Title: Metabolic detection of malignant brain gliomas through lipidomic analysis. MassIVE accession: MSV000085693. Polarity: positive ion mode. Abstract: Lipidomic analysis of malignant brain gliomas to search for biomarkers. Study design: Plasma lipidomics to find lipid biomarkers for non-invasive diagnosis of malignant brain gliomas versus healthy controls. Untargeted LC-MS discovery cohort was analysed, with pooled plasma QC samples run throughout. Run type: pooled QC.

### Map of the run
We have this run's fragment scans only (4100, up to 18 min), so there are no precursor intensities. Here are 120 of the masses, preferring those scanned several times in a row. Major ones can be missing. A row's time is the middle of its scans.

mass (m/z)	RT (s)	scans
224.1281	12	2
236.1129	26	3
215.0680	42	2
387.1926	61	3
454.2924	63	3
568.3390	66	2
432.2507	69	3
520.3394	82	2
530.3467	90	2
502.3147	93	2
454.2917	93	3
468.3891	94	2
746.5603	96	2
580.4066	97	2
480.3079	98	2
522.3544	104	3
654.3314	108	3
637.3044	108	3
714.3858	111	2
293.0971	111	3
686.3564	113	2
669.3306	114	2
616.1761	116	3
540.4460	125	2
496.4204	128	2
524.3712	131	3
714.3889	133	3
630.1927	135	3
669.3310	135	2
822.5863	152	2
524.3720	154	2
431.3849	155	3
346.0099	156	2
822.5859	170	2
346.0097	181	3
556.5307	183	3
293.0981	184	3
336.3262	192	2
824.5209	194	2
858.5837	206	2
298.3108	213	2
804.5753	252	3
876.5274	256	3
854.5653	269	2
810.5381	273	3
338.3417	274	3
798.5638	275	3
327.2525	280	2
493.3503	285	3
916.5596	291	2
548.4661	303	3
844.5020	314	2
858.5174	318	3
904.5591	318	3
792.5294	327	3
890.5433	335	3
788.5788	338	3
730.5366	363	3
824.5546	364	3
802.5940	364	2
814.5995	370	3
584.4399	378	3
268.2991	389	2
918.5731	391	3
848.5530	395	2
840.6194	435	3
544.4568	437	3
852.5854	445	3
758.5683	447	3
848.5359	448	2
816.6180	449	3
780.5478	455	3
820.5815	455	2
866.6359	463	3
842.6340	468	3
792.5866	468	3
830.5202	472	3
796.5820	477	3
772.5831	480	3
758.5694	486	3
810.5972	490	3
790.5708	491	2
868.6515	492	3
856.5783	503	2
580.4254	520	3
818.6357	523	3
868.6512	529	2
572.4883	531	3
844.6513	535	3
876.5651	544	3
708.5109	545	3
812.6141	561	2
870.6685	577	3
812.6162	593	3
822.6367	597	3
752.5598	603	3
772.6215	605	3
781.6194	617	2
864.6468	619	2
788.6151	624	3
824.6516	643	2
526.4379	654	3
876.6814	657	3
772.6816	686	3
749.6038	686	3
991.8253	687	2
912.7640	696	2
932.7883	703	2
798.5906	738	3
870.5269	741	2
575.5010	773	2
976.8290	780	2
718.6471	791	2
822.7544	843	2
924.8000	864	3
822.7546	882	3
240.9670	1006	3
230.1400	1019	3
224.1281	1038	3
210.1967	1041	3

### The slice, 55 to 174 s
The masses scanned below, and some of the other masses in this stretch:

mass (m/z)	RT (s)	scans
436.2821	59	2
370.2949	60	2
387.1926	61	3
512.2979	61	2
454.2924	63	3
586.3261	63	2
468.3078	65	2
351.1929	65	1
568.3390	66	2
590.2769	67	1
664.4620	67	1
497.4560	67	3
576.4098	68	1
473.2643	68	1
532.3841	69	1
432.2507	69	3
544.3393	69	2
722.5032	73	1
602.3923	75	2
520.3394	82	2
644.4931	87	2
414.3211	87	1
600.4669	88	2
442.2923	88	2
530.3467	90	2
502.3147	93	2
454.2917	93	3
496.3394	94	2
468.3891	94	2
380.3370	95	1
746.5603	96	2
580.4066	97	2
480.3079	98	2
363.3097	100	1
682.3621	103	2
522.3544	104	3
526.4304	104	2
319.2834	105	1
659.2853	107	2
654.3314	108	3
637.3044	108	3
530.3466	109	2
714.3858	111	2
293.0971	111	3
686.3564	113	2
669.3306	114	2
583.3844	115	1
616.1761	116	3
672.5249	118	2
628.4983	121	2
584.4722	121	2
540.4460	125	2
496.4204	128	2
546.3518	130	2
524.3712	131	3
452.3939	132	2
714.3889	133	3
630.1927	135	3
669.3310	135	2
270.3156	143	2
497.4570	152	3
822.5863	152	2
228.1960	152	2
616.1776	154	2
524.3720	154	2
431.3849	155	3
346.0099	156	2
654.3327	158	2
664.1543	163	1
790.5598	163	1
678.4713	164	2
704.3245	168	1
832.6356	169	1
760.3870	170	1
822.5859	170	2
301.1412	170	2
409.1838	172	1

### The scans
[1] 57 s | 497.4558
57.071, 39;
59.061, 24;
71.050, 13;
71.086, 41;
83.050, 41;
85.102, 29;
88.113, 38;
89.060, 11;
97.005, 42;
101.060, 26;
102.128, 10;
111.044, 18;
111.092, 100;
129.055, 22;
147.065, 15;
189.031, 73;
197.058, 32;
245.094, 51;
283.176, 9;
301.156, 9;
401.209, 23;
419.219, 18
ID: Ion formula C31H61O4+; adduct and structure open. This scan alone may not settle the call. Some main peaks are unassigned, so the spectrum may be mixed.

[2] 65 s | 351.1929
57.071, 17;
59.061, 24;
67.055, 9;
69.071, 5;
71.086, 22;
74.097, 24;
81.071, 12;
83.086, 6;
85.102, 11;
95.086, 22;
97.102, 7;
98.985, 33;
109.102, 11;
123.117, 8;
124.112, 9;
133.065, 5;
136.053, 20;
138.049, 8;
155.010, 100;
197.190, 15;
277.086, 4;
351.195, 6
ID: Probably LPA 13:0, C16H33O7P, as [M+H-H2O]+. (p = 0.71).
Annotated peaks:
- 57.071 = C4H9+
- 67.055 = C5H7+
- 69.071 = C5H9+
- 71.086 = C5H11+
- 81.071 = C6H9+
- 83.086 = C6H11+
- 85.102 = C6H13+
- 95.086 = C7H11+
- 97.102 = C7H13+
- 98.985 = H4O4P+
- 109.102 = C8H13+
- 123.117 = C9H15+
- 133.065 = C9H9O+
- 136.053 = C8H8O2+•
- 155.010 = C3H8O5P+ loss of C13H24O
- 197.190 = C13H25O+ loss of C3H7O5P
- 351.195 = precursor

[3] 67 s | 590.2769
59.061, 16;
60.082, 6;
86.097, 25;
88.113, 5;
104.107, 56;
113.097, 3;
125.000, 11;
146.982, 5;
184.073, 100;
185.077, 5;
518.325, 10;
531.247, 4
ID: Formula candidates: C32H45KN3O3S+ 0.52. Top candidate: [M+K]+ of C32H45N3O3S. Under C32H45KN3O3S+: fragment formulas: 531.247 C30H40KN2O2S+, 125.000 C4H6KO2+, 104.107 C5H14NO+, 88.113 C5H14N+, 86.097 C5H12N+, 60.082 C3H10N+, 59.061 C2H7N2+. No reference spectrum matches.

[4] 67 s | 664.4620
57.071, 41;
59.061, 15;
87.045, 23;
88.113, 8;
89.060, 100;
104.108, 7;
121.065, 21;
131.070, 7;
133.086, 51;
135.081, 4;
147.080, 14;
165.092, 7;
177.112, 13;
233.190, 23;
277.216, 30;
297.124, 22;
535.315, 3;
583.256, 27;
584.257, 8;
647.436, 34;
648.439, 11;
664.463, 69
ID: Ion formula C34H66NO11+; adduct and structure open. (p = 1.00).
Annotated peaks:
- 57.071 = C4H9+
- 87.045 = C4H7O2+
- 89.060 = C4H9O2+
- 121.065 = C8H9O+
- 131.070 = C6H11O3+
- 133.086 = C6H13O3+
- 147.080 = C10H11O+
- 165.092 = C10H13O2+
- 177.112 = C8H17O4+
- 233.190 = C16H25O+
- 277.216 = C18H29O2+
- 297.124 = C14H19NO6+•
- 647.436 = C34H63O11+ loss of NH3
- 664.463 = precursor

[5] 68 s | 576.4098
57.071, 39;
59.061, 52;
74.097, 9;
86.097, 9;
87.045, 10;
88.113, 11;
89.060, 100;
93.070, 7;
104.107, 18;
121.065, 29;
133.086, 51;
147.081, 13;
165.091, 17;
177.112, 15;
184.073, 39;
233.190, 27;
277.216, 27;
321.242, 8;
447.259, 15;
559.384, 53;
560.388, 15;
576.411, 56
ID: Neutral losses: NH3 to 559.384. By mass alone: 104.107 C5H14NO+, 93.070 C7H9+, 89.060 C4H9O2+, 88.113 C5H14N+, 87.045 C4H7O2+, 86.097 C5H12N+, 74.097 C4H12N+, 59.061 C2H7N2+, 57.071 C4H9+. Possible markers: 104.107 (choline), 89.060 (polyethylene glycol unit). No formula scored well. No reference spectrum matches.

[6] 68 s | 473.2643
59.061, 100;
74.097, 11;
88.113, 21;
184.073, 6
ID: Ion formula C22H43NaO7P+; adduct and structure open. This ion alone may not settle the call. Some main peaks are unassigned, so the spectrum may be mixed.

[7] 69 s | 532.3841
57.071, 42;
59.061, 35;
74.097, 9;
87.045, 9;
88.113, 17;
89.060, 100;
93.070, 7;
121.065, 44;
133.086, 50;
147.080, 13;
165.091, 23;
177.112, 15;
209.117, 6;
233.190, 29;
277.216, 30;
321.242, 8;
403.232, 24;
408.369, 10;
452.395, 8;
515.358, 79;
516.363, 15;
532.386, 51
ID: [M+NH4]+ of C28H50O8; best candidate, uncertain: CC(C)(C)CC(C)(C)c1ccc(OCCOCCOCCOCCOCCOCCOCCO)cc1. (p = 0.70). Class: Benzene and substituted derivatives.
Ranked candidates for C28H50O8 [M+NH4]+:
- CC(C)(C)CC(C)(C)c1ccc(OCCOCCOCCOCCOCCOCCOCCO)cc1, p=0.70
- CCCCCCCCc1ccc(OCCOCCOCCOCCOCCOCCOCCO)cc1, p=0.06
- not listed, p=0.24
Annotated peaks:
- 57.071 = C4H9+
- 87.045 = C4H7O2+
- 93.070 = C7H9+
- 121.065 = C8H9O+
- 147.080 = C10H11O+
- 165.091 = C10H13O2+
- 209.117 = C12H17O3+
- 233.190 = C16H25O+
- 277.216 = C18H29O2+
- 403.232 = C20H35O8+ loss of C8H19N
- 515.358 = C28H51O8+ loss of NH3
- 532.386 = precursor

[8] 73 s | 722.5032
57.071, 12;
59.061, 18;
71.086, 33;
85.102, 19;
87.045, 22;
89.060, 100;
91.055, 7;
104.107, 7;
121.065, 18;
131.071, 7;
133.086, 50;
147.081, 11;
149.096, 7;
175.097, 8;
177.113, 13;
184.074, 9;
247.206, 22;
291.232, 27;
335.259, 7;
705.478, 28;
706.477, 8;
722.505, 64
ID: Ion formula C37H72NO12+; adduct and structure open. (p = 0.96). Class: Phenol ethers.
Annotated peaks:
- 57.071 = C4H9+
- 71.086 = C5H11+
- 85.102 = C6H13+
- 87.045 = C4H7O2+
- 89.060 = C4H9O2+
- 91.055 = C7H7+
- 121.065 = C8H9O+
- 131.071 = C6H11O3+
- 133.086 = C6H13O3+
- 147.081 = C10H11O+
- 149.096 = C10H13O+
- 175.097 = C8H15O4+
- 177.113 = C8H17O4+
- 247.206 = C17H27O+
- 291.232 = C19H31O2+
- 335.259 = C21H35O3+
- 705.478 = C37H69O12+ loss of NH3
- 706.477 = C36H68NO12+ loss of CH4
- 722.505 = precursor

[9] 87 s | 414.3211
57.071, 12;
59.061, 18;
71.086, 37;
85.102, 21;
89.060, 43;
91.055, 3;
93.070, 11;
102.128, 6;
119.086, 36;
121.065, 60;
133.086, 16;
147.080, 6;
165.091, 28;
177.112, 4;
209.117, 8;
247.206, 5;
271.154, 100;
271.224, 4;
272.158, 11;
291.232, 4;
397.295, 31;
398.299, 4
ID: Ion formula C23H44NO5+; adduct and structure open. (p = 1.00).
Annotated peaks:
- 57.071 = C4H9+
- 71.086 = C5H11+
- 85.102 = C6H13+
- 93.070 = C7H9+
- 119.086 = C9H11+
- 121.065 = C8H9O+
- 147.080 = C10H11O+
- 165.091 = C10H13O2+
- 209.117 = C12H17O3+
- 271.154 = C14H23O5+ loss of C9H21N
- 397.295 = C23H41O5+ loss of NH3

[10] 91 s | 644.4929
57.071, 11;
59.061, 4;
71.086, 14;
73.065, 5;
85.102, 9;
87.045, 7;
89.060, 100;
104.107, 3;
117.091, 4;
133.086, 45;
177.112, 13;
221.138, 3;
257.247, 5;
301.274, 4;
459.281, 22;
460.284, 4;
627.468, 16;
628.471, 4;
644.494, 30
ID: Level 3: related to the [M+NH4]+ ion of Polidocanol, CCCCCCCCCCCCOCCOCCOCCOCCOCCOCCOCCOCCOCCO, with +C2H4O (+44.0262 Da). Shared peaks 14, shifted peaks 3. So [M+NH4]+ of C32H66O11. Treat the relationship as a lead only.
Annotated peaks:
- 57.071 = C4H9+
- 71.086 = C5H11+
- 73.065 = C4H9O+
- 85.102 = C6H13+
- 87.045 = C4H7O2+
- 89.060 = C4H9O2+
- 117.091 = C6H13O2+
- 133.086 = C6H13O3+
- 177.112 = C8H17O4+
- 221.138 = C10H21O5+
- 257.247 = C16H33O2+
- 301.274 = C18H37O3+
- 459.281 = C20H43O11+ loss of C12H27N
- 627.468 = C32H67O11+ loss of NH3
- 644.494 = precursor

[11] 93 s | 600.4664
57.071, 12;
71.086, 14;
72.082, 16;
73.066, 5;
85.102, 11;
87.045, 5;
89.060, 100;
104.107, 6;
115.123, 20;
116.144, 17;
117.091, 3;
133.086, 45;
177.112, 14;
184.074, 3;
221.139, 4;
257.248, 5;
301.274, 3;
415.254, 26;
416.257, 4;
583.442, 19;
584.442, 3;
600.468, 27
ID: Ion formula C30H66NO10+; adduct and structure open. (p = 1.00). Class: Organooxygen compounds.
Annotated peaks:
- 57.071 = C4H9+
- 71.086 = C5H11+
- 73.066 = C4H9O+
- 85.102 = C6H13+
- 87.045 = C4H7O2+
- 89.060 = C4H9O2+
- 133.086 = C6H13O3+
- 177.112 = C8H17O4+
- 257.248 = C16H33O2+
- 415.254 = C18H39O10+ loss of C12H27N
- 583.442 = C30H63O10+ loss of NH3
- 600.468 = precursor

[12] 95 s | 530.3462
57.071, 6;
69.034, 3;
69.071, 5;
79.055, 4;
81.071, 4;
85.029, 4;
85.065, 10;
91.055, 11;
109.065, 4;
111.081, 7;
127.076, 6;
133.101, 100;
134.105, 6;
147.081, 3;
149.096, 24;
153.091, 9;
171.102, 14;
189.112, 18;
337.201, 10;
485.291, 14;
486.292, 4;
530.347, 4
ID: Likely formula C31H44O6 ([M+NH4]+, ion C31H48NO6+). (p = 0.90). Class: Benzene and substituted derivatives.
Annotated peaks:
- 57.071 = C4H9+
- 69.071 = C5H9+
- 81.071 = C6H9+
- 85.065 = C5H9O+
- 91.055 = C7H7+
- 111.081 = C7H11O+
- 127.076 = C7H11O2+
- 133.101 = C10H13+
- 149.096 = C10H13O+
- 153.091 = C9H13O2+
- 171.102 = C9H15O3+
- 189.112 = C9H17O4+
- 337.201 = C19H29O5+ loss of C12H19NO
- 485.291 = C29H41O6+ loss of C2H7N
- 530.347 = precursor

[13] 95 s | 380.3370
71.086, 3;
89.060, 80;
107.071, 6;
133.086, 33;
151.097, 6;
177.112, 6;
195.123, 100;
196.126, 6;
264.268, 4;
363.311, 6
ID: [M+NH4]+ of C20H42O5; a weak lead is 3,6,9,12-Tetraoxatetracosan-1-ol, CCCCCCCCCCCCOCCOCCOCCOCCO or something close to it. (p = 0.69). Class: Organooxygen compounds.
Annotated peaks:
- 107.071 = C4H11O3+
- 151.097 = C6H15O4+
- 195.123 = C8H19O5+ loss of C12H27N
- 363.311 = C20H43O5+ loss of NH3

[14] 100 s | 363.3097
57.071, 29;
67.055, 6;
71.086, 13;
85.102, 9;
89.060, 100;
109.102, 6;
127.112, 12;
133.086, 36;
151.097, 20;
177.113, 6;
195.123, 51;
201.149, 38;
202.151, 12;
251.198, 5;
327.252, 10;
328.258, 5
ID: Comes out with scan 13, and the two masses fit one molecule, C20H42O5, as [M+NH4]+ there and [M+H]+ here. That would make the ion C20H43O5+.
Annotated peaks:
- 57.071 = C4H9+
- 71.086 = C5H11+
- 85.102 = C6H13+
- 151.097 = C6H15O4+
- 195.123 = C8H19O5+ loss of C12H24

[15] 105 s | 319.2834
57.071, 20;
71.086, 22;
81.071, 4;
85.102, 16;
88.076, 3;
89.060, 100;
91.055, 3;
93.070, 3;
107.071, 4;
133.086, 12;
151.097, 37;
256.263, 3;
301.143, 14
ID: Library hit: Triethylene Glycol Monododecyl Ether; C18H38O4; [M+H]+; C(C)CCCCCCCCCCOCCOCCOCCO. Chain isomers are possible.
Annotated peaks:
- 57.071 = C4H9+
- 71.086 = C5H11+
- 85.102 = C6H13+
- 107.071 = C4H11O3+
- 151.097 = C6H15O4+ loss of C12H24

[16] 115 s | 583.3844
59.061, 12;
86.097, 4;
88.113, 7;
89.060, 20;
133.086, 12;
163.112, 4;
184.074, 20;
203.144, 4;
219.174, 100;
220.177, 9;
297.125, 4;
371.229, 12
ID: By mass alone: 89.060 C4H9O2+, 88.113 C5H14N+, 59.061 C2H7N2+. Possible markers: 89.060 (polyethylene glycol unit). No formula scored well. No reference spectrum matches.

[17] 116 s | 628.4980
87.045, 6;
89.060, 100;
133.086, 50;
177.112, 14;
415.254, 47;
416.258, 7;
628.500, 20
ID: Likely formula C32H66O10 ([M+NH4]+, ion C32H70NO10+). (p = 0.79). Class: Organooxygen compounds.
Ranked candidates for C32H66O10 [M+NH4]+:
- CCCCCCCCCCCCCCOCCOCCOCCOCCOCCOCCOCCOCCOCCO, p=0.29
- CCCCCCCCCCCCC(C)OCCOCCOCCOCCOCCOCCOCCOCCOCCO (in silico), p=0.04
- not listed, p=0.67
Annotated peaks:
- 87.045 = C4H7O2+
- 89.060 = C4H9O2+
- 133.086 = C6H13O3+
- 177.112 = C8H17O4+
- 415.254 = C18H39O10+
- 628.500 = precursor

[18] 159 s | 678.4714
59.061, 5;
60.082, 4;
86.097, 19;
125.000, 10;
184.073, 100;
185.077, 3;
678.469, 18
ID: Ion formula C35H69NO9P+; adduct and structure open. (p = 0.98). Class: Glycerophospholipids.
Annotated peaks:
- 86.097 = C5H12N+
- 125.000 = C2H6O4P+
- 184.073 = C5H15NO4P+
- 678.469 = precursor

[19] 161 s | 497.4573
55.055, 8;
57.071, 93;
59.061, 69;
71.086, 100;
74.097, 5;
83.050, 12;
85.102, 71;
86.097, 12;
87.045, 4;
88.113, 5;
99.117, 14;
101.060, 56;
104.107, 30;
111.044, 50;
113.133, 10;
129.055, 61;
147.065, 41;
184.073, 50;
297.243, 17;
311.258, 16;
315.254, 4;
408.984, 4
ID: By mass alone: 113.133 C8H17+, 104.107 C5H14NO+, 99.117 C7H15+, 86.097 C5H12N+, 85.102 C6H13+, 71.086 C5H11+, 59.061 C2H7N2+, 57.071 C4H9+, 55.055 C4H7+. Possible markers: 104.107 (choline). No formula scored well. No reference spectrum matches.

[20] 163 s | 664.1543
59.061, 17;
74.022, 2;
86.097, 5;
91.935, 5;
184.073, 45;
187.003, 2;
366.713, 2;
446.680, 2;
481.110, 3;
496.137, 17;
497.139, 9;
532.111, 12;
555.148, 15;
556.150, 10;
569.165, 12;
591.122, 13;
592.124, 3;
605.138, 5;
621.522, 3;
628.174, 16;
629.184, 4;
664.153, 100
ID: By mass alone: 86.097 C5H12N+, 59.061 C2H7N2+. No formula scored well. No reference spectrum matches.

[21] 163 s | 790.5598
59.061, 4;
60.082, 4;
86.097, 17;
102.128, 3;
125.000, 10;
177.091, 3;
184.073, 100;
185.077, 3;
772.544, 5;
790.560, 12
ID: Tentatively the lipid PC 34:2;O2 (C42H80NO10P, [M+H]+). (p = 0.63).
Annotated peaks:
- 60.082 = C3H10N+
- 86.097 = C5H12N+
- 125.000 = C2H6O4P+
- 184.073 = C5H15NO4P+
- 790.560 = precursor

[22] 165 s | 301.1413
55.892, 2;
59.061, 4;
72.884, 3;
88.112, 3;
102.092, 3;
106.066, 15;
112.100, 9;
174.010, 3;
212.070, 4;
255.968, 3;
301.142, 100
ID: By mass alone: 106.066 C7H8N+, 88.112 C5H14N+, 59.061 C2H7N2+. Formula candidates: C14H17N6O2+ 0.09. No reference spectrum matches.

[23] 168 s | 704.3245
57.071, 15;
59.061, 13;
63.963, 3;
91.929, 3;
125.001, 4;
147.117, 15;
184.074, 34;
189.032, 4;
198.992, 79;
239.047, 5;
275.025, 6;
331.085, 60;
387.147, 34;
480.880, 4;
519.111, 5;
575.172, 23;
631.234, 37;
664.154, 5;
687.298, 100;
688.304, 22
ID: Neutral losses: NH3 to 687.298. By mass alone: 147.117 C11H15+, 59.061 C2H7N2+, 57.071 C4H9+. No formula scored well. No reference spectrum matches.

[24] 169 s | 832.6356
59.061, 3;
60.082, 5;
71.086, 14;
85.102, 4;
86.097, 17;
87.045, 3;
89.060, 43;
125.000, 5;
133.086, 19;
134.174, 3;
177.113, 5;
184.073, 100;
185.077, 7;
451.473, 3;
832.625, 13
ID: By mass alone: 89.060 C4H9O2+, 86.097 C5H12N+, 71.086 C5H11+. Possible markers: 89.060 (polyethylene glycol unit). No formula scored well. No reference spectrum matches.

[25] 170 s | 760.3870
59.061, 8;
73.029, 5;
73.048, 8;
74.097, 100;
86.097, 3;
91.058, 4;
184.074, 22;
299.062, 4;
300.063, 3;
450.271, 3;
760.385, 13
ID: By mass alone: 74.097 C4H12N+, 59.061 C2H7N2+. No formula scored well. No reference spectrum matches.

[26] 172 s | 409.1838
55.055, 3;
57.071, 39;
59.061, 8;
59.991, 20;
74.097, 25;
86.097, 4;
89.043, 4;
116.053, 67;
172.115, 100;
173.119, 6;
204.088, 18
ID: By mass alone: 74.097 C4H12N+, 59.061 C2H7N2+, 57.071 C4H9+. No formula scored well. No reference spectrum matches.

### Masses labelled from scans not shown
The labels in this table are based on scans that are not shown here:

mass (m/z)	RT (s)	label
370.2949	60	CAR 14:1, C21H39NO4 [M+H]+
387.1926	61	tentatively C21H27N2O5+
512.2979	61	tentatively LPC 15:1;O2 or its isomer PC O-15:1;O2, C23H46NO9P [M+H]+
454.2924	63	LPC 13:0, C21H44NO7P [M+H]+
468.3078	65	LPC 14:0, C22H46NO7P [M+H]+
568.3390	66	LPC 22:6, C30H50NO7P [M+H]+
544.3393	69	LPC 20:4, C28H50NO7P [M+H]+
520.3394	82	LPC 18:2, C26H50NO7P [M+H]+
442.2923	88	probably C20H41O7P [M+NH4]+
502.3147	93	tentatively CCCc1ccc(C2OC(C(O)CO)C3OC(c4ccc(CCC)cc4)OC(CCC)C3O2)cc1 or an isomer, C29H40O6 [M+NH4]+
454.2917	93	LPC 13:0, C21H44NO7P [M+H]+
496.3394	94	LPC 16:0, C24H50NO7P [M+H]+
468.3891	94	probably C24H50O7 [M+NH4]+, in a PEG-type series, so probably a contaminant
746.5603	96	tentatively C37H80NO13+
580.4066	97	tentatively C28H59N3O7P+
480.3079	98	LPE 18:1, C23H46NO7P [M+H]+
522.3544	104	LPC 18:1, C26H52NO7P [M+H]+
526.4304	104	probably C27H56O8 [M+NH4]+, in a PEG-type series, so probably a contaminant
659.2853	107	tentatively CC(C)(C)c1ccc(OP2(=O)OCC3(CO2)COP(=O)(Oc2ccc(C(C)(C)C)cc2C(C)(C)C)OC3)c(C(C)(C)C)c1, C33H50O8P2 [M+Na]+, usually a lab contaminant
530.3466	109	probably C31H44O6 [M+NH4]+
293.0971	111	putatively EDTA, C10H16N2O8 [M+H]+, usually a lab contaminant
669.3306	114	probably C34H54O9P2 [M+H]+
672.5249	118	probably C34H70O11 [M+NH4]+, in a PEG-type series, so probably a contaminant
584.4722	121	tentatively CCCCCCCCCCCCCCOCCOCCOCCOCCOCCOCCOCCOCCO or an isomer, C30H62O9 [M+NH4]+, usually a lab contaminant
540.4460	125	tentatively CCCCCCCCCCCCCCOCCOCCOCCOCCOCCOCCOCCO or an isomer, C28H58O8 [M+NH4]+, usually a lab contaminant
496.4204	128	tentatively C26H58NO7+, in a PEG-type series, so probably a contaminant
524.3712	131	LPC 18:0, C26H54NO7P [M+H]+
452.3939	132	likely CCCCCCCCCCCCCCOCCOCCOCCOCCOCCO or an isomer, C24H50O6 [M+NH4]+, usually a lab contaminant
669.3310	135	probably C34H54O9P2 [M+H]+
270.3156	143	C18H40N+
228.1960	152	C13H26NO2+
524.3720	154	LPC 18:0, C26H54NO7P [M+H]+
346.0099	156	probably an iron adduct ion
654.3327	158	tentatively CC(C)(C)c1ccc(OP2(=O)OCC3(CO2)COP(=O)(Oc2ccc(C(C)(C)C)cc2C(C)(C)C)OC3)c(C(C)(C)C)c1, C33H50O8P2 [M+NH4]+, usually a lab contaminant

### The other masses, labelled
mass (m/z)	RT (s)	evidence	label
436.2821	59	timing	probably [M+H-H2O]+ of the molecule that gives 454.2924 (LPC 13:0)
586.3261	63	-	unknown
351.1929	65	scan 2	likely LPA 13:0, C16H33O7P [M+H-H2O]+
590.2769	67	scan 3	unknown
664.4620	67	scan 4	C34H66NO11+, in a PEG-type series, so probably a contaminant
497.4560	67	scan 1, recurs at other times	probably C31H61O4+ (the spectrum may be mixed) (perhaps background, or a peak's tail)
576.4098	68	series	probably a PEG-type polymer or detergent, in a series 44.026 Da apart in neutral mass
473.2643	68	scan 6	probably C22H43NaO7P+ (the spectrum may be mixed)
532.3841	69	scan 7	tentatively CC(C)(C)CC(C)(C)c1ccc(OCCOCCOCCOCCOCCOCCOCCO)cc1, C28H50O8 [M+NH4]+, usually a lab contaminant
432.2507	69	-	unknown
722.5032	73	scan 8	C37H72NO12+
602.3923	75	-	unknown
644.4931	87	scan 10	probably C32H66O11 [M+NH4]+, in a PEG-type series, so probably a contaminant
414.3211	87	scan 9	C23H44NO5+
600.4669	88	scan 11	C30H66NO10+, in a PEG-type series, so probably a contaminant
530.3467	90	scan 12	probably C31H44O6 [M+NH4]+
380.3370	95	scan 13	tentatively 3,6,9,12-Tetraoxatetracosan-1-ol or an isomer, C20H42O5 [M+NH4]+, usually a lab contaminant
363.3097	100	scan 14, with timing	probably [M+H]+ of the molecule that gives 380.3370 (tentatively 3,6,9,12-Tetraoxatetracosan-1-ol or an isomer), usually a lab contaminant
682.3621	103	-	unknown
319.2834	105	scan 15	putatively Triethylene Glycol Monododecyl Ether or an isomer, C18H38O4 [M+H]+, usually a lab contaminant
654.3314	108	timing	probably [M+NH4]+ of the molecule that gives 659.2853 (C33H50O8P2), usually a lab contaminant
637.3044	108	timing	probably [M+H]+ of the molecule that gives 659.2853 (C33H50O8P2), usually a lab contaminant
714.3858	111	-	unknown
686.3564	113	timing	probably [M+NH4]+ of the molecule that gives 669.3306 (C34H54O9P2)
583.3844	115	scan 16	unknown
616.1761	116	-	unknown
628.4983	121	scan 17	probably C32H66O10 [M+NH4]+, in a PEG-type series, so probably a contaminant
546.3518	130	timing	probably [M+Na]+ of the molecule that gives 524.3712 (LPC 18:0)
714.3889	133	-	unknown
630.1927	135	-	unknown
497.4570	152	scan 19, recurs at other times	unknown (perhaps background, or a peak's tail)
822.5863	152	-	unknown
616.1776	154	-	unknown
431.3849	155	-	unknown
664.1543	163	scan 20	unknown
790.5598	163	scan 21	tentatively PC 34:2;O2, C42H80NO10P [M+H]+
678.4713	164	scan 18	C35H69NO9P+
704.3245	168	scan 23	unknown
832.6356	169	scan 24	unknown
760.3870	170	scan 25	unknown
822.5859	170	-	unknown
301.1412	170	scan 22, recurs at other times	unknown (perhaps background, or a peak's tail)
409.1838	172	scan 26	unknown

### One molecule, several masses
- At 63 s, 2 masses probably come from one molecule, LPC 13:0 (C21H44NO7P): 454.2924 [M+H]+ and 436.2821 [M+H-H2O]+.
- At 95 s, 2 masses probably come from one molecule, tentatively 3,6,9,12-Tetraoxatetracosan-1-ol or an isomer (C20H42O5), usually a lab contaminant: 380.3370 [M+NH4]+ and 363.3097 [M+H]+.
- At 107 s, 3 masses probably come from one molecule, tentatively CC(C)(C)c1ccc(OP2(=O)OCC3(CO2)COP(=O)(Oc2ccc(C(C)(C)C)cc2C(C)(C)C)OC3)c(C(C)(C)C)c1 (C33H50O8P2), usually a lab contaminant: 659.2853 [M+Na]+, 637.3044 [M+H]+ and 654.3314 [M+NH4]+.
- At 114 s, 2 masses probably come from one molecule, C34H54O9P2: 669.3306 [M+H]+ and 686.3564 [M+NH4]+.
- At 131 s, 2 masses probably come from one molecule, LPC 18:0 (C26H54NO7P): 524.3712 [M+H]+ and 546.3518 [M+Na]+.